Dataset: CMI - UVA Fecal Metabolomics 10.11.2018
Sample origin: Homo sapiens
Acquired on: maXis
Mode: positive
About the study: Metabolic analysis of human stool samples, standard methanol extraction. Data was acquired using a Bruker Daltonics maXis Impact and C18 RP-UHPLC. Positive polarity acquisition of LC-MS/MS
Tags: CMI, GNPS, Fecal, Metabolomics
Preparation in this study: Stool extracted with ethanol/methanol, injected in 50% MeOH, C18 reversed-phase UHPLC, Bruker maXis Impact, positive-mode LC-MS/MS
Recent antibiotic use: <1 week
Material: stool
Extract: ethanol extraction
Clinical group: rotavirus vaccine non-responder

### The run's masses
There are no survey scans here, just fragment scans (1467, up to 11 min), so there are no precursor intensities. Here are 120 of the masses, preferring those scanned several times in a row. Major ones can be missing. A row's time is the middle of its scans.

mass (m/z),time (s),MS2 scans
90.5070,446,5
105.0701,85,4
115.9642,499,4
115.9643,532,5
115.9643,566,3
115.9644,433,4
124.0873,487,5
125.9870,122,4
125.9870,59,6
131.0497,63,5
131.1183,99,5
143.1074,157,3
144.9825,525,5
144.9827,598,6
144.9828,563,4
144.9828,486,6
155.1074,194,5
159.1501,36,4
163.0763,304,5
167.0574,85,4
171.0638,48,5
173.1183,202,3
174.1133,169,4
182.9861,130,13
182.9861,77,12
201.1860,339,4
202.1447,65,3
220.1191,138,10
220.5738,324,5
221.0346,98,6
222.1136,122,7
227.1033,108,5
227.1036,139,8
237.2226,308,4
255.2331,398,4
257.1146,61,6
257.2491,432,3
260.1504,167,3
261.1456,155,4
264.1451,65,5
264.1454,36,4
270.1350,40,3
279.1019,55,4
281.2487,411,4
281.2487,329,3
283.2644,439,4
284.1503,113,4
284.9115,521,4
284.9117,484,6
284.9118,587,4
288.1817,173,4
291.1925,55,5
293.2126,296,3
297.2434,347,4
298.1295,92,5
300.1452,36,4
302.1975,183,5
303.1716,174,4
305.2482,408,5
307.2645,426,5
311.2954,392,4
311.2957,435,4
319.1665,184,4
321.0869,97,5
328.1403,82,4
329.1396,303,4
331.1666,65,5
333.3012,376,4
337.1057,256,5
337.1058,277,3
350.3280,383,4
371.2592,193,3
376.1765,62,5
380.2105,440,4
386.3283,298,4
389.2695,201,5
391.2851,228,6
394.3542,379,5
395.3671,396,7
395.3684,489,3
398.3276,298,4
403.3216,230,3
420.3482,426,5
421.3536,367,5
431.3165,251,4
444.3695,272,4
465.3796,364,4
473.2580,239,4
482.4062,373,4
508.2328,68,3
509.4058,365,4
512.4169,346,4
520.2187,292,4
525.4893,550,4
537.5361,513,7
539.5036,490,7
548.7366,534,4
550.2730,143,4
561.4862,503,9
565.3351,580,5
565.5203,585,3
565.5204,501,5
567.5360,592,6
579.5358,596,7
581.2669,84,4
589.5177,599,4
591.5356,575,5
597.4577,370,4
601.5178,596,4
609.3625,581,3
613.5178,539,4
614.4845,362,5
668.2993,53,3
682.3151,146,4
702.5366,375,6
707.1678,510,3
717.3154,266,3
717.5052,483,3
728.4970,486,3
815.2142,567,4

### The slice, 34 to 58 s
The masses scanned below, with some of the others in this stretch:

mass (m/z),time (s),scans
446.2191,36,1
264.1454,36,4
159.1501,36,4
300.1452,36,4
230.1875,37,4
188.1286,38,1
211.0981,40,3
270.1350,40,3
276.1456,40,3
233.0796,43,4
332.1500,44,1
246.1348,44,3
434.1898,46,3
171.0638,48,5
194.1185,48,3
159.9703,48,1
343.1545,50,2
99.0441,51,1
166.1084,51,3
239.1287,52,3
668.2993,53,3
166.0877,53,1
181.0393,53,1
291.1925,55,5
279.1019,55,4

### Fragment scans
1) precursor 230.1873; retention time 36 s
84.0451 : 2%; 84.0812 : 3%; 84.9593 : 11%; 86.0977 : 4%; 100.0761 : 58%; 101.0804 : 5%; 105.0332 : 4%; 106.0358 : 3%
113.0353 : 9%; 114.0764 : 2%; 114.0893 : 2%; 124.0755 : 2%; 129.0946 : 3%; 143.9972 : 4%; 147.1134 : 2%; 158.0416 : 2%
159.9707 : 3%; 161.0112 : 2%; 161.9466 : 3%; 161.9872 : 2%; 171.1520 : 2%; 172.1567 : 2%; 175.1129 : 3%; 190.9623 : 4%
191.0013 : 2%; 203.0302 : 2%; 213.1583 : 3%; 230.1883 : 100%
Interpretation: C11H24N3O2+; most likely C11H23N3O2 as [M+H]+. No structure assigned. Estimated probability 0.78.
Peaks: 84.0812: C5H10N+; 86.0977: C5H12N+; 100.0761: C5H10NO+; 105.0332: C7H5O+; 113.0353: C4H5N2O2+; 230.1883: precursor

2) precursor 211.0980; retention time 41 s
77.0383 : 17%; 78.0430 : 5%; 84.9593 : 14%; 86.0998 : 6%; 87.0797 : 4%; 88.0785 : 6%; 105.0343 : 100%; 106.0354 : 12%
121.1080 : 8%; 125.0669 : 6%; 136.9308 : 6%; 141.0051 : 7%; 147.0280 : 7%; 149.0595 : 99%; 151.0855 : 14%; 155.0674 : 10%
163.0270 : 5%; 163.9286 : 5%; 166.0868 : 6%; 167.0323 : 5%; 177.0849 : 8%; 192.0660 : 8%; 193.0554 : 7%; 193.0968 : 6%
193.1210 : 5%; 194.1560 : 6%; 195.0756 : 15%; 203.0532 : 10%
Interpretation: Ion formula probably C11H15O4+. Estimated probability 0.58. Class: Benzene and substituted derivatives.
Peaks: 77.0383: C6H5+; 105.0343: C7H5O+; 149.0595: C9H9O2+ loss of C2H6O2
Structure candidates for C11H14O4 [M+H]+, most likely first: 2-(2-Hydroxyethoxy)ethyl benzoate, O=C(OCCOCCO)c1ccccc1 (39%); 2-(methoxymethoxy)ethyl benzoate, COCOCCOC(=O)c1ccccc1 (9%); not listed (52%)

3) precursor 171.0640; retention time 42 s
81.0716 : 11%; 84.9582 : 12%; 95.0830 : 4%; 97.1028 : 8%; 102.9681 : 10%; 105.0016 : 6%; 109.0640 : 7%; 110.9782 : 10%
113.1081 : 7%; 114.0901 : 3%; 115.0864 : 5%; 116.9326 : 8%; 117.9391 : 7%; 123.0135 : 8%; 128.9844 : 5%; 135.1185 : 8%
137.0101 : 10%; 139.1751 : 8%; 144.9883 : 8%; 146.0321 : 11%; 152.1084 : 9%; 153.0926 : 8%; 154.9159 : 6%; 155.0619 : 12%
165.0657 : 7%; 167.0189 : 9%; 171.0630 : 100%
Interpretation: No formula scored well. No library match.

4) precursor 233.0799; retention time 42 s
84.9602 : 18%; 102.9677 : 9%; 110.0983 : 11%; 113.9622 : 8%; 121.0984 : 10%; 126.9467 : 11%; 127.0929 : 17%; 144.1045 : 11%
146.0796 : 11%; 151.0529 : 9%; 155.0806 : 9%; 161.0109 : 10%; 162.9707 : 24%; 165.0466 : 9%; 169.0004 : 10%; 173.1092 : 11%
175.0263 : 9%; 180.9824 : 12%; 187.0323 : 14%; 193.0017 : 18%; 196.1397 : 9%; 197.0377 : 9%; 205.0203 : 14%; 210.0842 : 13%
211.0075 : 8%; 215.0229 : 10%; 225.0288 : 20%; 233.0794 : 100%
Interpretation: Ion formula probably C11H14NaO4+. This ion alone may not settle the call. Some main peaks are unassigned, so the spectrum may be mixed.

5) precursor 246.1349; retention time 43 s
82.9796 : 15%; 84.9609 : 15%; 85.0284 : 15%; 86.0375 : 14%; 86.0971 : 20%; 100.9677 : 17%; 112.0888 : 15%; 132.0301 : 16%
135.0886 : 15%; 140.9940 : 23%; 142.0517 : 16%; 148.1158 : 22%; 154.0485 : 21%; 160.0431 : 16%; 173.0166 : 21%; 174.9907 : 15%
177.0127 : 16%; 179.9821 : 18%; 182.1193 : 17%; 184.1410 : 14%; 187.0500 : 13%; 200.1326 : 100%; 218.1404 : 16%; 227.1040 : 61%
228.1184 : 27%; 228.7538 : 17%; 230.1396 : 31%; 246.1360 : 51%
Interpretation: Ion formula probably C11H20NO5+. Some main peaks are unassigned, so the spectrum may be mixed.

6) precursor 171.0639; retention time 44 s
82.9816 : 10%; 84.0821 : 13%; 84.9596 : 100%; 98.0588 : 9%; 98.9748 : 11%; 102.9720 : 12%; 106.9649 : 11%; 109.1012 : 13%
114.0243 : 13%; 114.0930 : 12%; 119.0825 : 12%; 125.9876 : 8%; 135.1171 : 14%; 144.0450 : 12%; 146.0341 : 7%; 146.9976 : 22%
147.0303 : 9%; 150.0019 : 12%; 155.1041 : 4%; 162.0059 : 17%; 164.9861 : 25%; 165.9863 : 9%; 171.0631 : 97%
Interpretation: No formula scored well. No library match.

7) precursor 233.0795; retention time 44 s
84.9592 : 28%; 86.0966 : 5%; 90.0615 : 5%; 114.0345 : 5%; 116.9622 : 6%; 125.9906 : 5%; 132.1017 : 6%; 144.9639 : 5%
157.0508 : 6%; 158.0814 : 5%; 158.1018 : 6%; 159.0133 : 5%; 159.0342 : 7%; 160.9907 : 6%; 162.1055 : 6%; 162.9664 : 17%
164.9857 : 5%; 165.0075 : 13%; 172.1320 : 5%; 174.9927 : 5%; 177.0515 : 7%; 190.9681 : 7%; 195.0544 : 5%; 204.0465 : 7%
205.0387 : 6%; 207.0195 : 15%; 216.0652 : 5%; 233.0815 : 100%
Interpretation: Small ions: 86.0966 C5H12N+. Possible markers: 86.0966 (leucine or isoleucine immonium). No formula scored well. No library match.

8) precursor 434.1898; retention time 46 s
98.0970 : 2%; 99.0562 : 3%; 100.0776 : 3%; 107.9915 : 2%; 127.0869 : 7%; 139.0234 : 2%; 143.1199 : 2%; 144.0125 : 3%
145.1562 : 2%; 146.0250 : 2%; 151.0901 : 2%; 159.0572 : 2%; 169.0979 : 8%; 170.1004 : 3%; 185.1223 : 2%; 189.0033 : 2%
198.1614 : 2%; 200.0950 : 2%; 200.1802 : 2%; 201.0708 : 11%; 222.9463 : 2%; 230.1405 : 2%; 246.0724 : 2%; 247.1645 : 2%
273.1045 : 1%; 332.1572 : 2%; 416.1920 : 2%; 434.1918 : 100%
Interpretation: Small ions: 99.0562 C4H7N2O+, 98.0970 C6H12N+. No formula scored well. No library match.

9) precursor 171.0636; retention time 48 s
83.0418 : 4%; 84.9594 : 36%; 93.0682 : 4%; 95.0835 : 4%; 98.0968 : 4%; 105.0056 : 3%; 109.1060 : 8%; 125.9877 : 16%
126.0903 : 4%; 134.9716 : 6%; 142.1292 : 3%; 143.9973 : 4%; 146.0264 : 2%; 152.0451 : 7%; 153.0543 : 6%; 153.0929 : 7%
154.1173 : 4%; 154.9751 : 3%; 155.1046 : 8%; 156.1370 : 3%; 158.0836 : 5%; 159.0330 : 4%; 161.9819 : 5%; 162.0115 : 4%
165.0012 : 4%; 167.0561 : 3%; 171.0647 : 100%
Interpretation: Ion formula probably C6H12NaO4+. This ion alone may not settle the call.

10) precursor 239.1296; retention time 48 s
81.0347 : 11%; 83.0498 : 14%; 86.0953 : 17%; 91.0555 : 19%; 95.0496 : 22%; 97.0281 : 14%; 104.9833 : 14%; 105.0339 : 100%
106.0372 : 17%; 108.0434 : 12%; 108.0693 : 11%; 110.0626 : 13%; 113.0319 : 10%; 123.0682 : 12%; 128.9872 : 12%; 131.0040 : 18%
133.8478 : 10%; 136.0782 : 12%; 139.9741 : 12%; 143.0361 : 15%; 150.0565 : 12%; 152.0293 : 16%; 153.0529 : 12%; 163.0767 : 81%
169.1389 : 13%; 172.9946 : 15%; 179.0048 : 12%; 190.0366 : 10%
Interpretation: Small ions: 95.0496 C6H7O+, 83.0498 C5H7O+. No formula scored well. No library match.

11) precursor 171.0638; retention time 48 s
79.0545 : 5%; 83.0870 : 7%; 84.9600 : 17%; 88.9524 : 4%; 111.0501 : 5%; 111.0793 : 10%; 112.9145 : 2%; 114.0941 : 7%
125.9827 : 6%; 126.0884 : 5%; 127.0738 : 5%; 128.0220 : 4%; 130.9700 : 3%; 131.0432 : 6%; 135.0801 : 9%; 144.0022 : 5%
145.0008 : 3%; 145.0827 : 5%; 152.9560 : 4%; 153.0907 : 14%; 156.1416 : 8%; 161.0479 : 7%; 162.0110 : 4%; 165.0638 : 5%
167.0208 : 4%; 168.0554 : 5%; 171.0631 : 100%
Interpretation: The ion is C6H12NaO4+. This ion alone may not settle the call.

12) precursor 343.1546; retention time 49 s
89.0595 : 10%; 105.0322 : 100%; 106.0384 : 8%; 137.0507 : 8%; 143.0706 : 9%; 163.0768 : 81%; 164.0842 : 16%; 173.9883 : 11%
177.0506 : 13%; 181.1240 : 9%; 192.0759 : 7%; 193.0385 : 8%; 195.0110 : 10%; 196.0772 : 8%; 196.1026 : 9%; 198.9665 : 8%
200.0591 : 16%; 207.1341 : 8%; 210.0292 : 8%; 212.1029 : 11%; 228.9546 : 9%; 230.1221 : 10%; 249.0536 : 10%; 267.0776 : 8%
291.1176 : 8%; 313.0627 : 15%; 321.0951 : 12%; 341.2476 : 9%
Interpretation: The ion is C20H23O5+.

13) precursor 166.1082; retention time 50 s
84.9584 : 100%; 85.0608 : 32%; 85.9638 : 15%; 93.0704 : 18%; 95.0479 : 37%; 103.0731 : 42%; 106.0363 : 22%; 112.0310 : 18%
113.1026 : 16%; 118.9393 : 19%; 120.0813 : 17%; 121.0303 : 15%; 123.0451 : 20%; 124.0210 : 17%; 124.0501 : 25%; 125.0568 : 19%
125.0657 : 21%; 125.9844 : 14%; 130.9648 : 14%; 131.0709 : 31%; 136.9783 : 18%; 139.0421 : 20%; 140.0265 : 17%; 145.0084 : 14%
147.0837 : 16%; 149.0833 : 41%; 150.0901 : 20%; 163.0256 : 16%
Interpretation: Ion formula probably C6H16NO4+. Some main peaks are unassigned, so the spectrum may be mixed.

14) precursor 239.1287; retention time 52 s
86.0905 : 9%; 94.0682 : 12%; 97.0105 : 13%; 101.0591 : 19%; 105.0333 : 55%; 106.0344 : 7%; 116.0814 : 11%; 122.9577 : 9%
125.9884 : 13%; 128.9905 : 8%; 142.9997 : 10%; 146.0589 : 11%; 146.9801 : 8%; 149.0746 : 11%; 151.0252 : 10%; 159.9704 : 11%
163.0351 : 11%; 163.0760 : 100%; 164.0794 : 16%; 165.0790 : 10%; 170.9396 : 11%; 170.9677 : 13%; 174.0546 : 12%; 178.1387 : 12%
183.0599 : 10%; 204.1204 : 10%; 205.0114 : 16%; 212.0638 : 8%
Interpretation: Ion formula probably C13H19O4+.

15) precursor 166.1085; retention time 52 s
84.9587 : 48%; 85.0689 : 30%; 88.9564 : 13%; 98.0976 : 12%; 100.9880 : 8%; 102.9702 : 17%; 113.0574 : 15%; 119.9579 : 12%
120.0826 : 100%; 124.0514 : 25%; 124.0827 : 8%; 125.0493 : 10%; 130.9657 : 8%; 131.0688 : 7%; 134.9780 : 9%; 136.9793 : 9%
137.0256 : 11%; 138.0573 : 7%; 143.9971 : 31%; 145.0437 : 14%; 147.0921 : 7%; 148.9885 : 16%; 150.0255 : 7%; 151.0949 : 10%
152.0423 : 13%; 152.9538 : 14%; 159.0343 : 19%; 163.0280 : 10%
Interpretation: The ion is C6H16NO4+. A better scan would help confirm this. Some main peaks are unassigned, so the spectrum may be mixed.

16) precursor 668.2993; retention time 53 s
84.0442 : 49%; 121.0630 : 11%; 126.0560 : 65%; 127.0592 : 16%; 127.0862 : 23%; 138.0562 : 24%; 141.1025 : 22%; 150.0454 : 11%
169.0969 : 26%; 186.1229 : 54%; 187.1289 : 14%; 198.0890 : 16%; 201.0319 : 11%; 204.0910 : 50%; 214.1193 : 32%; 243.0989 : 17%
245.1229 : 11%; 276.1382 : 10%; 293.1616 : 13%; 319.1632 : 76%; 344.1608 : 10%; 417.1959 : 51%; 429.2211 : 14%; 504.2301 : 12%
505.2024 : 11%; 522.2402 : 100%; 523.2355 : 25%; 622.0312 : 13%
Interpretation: Mass differences fit C6H10O4 to 522.2402. Small ions: 138.0562 C7H8NO2+, 126.0560 C6H8NO2+, 84.0442 C4H6NO+. Possible markers: 84.0442 (glutamate or glutamine fragment). No formula scored well. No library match.

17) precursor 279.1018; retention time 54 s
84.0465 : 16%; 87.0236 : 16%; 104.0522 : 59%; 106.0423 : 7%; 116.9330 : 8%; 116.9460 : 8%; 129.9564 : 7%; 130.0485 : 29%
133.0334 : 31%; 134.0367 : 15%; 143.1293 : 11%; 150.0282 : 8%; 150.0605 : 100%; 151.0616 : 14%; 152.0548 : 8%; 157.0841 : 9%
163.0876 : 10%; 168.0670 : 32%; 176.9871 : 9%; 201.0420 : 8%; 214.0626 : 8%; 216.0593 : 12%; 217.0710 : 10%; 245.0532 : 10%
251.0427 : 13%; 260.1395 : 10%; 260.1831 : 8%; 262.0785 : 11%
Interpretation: The ion is C10H19N2O5S+.

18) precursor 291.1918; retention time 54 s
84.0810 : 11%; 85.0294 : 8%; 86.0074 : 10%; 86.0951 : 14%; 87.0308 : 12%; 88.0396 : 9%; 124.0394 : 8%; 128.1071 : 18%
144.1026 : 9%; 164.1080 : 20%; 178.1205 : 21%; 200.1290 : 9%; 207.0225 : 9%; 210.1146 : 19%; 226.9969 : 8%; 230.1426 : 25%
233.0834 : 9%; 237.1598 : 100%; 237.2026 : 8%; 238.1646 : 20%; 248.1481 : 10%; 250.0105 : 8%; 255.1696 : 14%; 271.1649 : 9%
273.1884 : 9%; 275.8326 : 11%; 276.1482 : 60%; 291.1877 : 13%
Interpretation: Ion formula probably C13H27N2O5+. A better scan would help confirm this.

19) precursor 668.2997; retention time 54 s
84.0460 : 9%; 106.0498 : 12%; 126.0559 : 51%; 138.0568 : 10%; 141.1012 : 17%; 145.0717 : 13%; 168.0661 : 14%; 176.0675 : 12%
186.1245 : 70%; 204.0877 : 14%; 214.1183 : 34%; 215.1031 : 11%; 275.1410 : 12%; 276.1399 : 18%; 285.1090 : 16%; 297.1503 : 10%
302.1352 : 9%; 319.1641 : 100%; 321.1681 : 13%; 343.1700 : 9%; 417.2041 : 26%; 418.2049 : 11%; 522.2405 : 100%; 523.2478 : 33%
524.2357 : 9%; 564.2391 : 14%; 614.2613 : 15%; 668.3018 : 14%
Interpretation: Mass differences fit C6H10O4 to 522.2405. Small ions: 126.0559 C6H8NO2+, 106.0498 C3H8NO3+. No formula scored well. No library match.

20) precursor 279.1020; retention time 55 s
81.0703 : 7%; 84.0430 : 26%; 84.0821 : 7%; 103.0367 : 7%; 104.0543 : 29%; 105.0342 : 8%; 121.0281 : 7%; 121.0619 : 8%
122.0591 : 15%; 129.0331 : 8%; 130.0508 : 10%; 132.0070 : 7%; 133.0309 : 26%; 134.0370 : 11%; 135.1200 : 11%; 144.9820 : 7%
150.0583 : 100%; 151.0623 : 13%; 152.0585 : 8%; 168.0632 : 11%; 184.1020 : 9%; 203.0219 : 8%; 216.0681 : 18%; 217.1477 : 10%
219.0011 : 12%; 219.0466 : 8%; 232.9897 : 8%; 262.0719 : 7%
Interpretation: [M+H]+ of C10H18N2O5S; best candidate, uncertain: gamma-Glutamylmethionine, CSCCC(NC(=O)CCC(N)C(=O)O)C(=O)O.

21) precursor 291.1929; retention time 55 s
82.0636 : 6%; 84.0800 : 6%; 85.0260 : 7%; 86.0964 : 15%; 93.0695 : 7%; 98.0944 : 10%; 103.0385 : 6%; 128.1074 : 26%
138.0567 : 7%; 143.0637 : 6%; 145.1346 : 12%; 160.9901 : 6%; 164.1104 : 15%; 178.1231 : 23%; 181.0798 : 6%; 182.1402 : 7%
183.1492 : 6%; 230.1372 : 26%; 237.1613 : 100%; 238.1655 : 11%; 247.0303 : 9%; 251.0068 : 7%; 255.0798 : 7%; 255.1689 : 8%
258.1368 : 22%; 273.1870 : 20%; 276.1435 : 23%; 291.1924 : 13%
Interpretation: C13H27N2O5+; most likely C13H26N2O5 as [M+H]+. No structure assigned. A better scan would help confirm this. Estimated probability 0.87.
Peaks: 86.0964: C5H12N+; 93.0695: C7H9+; 103.0385: C4H7O3+; 128.1074: C7H14NO+; 145.1346: C7H17N2O+; 178.1231: C11H16NO+; 183.1492: C10H19N2O+; 237.1613: C13H21N2O2+ loss of 3 H2O; 291.1924: precursor

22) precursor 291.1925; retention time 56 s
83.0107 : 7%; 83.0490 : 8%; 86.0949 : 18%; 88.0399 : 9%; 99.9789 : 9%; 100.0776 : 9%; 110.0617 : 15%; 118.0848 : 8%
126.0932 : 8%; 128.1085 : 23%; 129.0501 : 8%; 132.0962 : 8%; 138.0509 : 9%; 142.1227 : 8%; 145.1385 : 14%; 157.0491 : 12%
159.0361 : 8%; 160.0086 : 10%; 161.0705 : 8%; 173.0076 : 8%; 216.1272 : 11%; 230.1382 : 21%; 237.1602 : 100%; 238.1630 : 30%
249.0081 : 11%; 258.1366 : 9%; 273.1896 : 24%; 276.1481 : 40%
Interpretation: The ion is C13H27N2O5+. A better scan would help confirm this.

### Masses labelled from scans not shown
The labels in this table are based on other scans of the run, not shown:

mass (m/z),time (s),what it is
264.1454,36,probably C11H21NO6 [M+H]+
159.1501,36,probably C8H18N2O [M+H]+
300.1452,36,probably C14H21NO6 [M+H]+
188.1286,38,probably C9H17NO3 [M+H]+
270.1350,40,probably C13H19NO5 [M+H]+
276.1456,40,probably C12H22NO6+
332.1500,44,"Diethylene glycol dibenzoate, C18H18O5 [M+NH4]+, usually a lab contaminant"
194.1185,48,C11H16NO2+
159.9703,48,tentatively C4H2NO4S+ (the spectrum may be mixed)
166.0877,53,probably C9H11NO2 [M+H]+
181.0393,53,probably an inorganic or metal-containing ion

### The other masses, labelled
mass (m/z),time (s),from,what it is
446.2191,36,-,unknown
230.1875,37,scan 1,probably C11H23N3O2 [M+H]+
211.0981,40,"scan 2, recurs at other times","tentatively C11H15O4+ (perhaps background, or a peak's tail)"
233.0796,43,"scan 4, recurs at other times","tentatively C11H14NaO4+ (the spectrum may be mixed) (perhaps background, or a peak's tail)"
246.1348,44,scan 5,tentatively C11H20NO5+ (the spectrum may be mixed)
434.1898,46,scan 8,unknown
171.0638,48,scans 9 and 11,tentatively C6H12NaO4+
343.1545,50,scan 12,probably C20H23O5+
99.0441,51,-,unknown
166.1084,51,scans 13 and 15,tentatively C6H16NO4+ (the spectrum may be mixed)
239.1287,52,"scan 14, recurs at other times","tentatively C13H19O4+ (perhaps background, or a peak's tail)"
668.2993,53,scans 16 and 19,unknown
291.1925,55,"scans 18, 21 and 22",probably C13H26N2O5 [M+H]+
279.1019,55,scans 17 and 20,"tentatively gamma-Glutamylmethionine, C10H18N2O5S [M+H]+"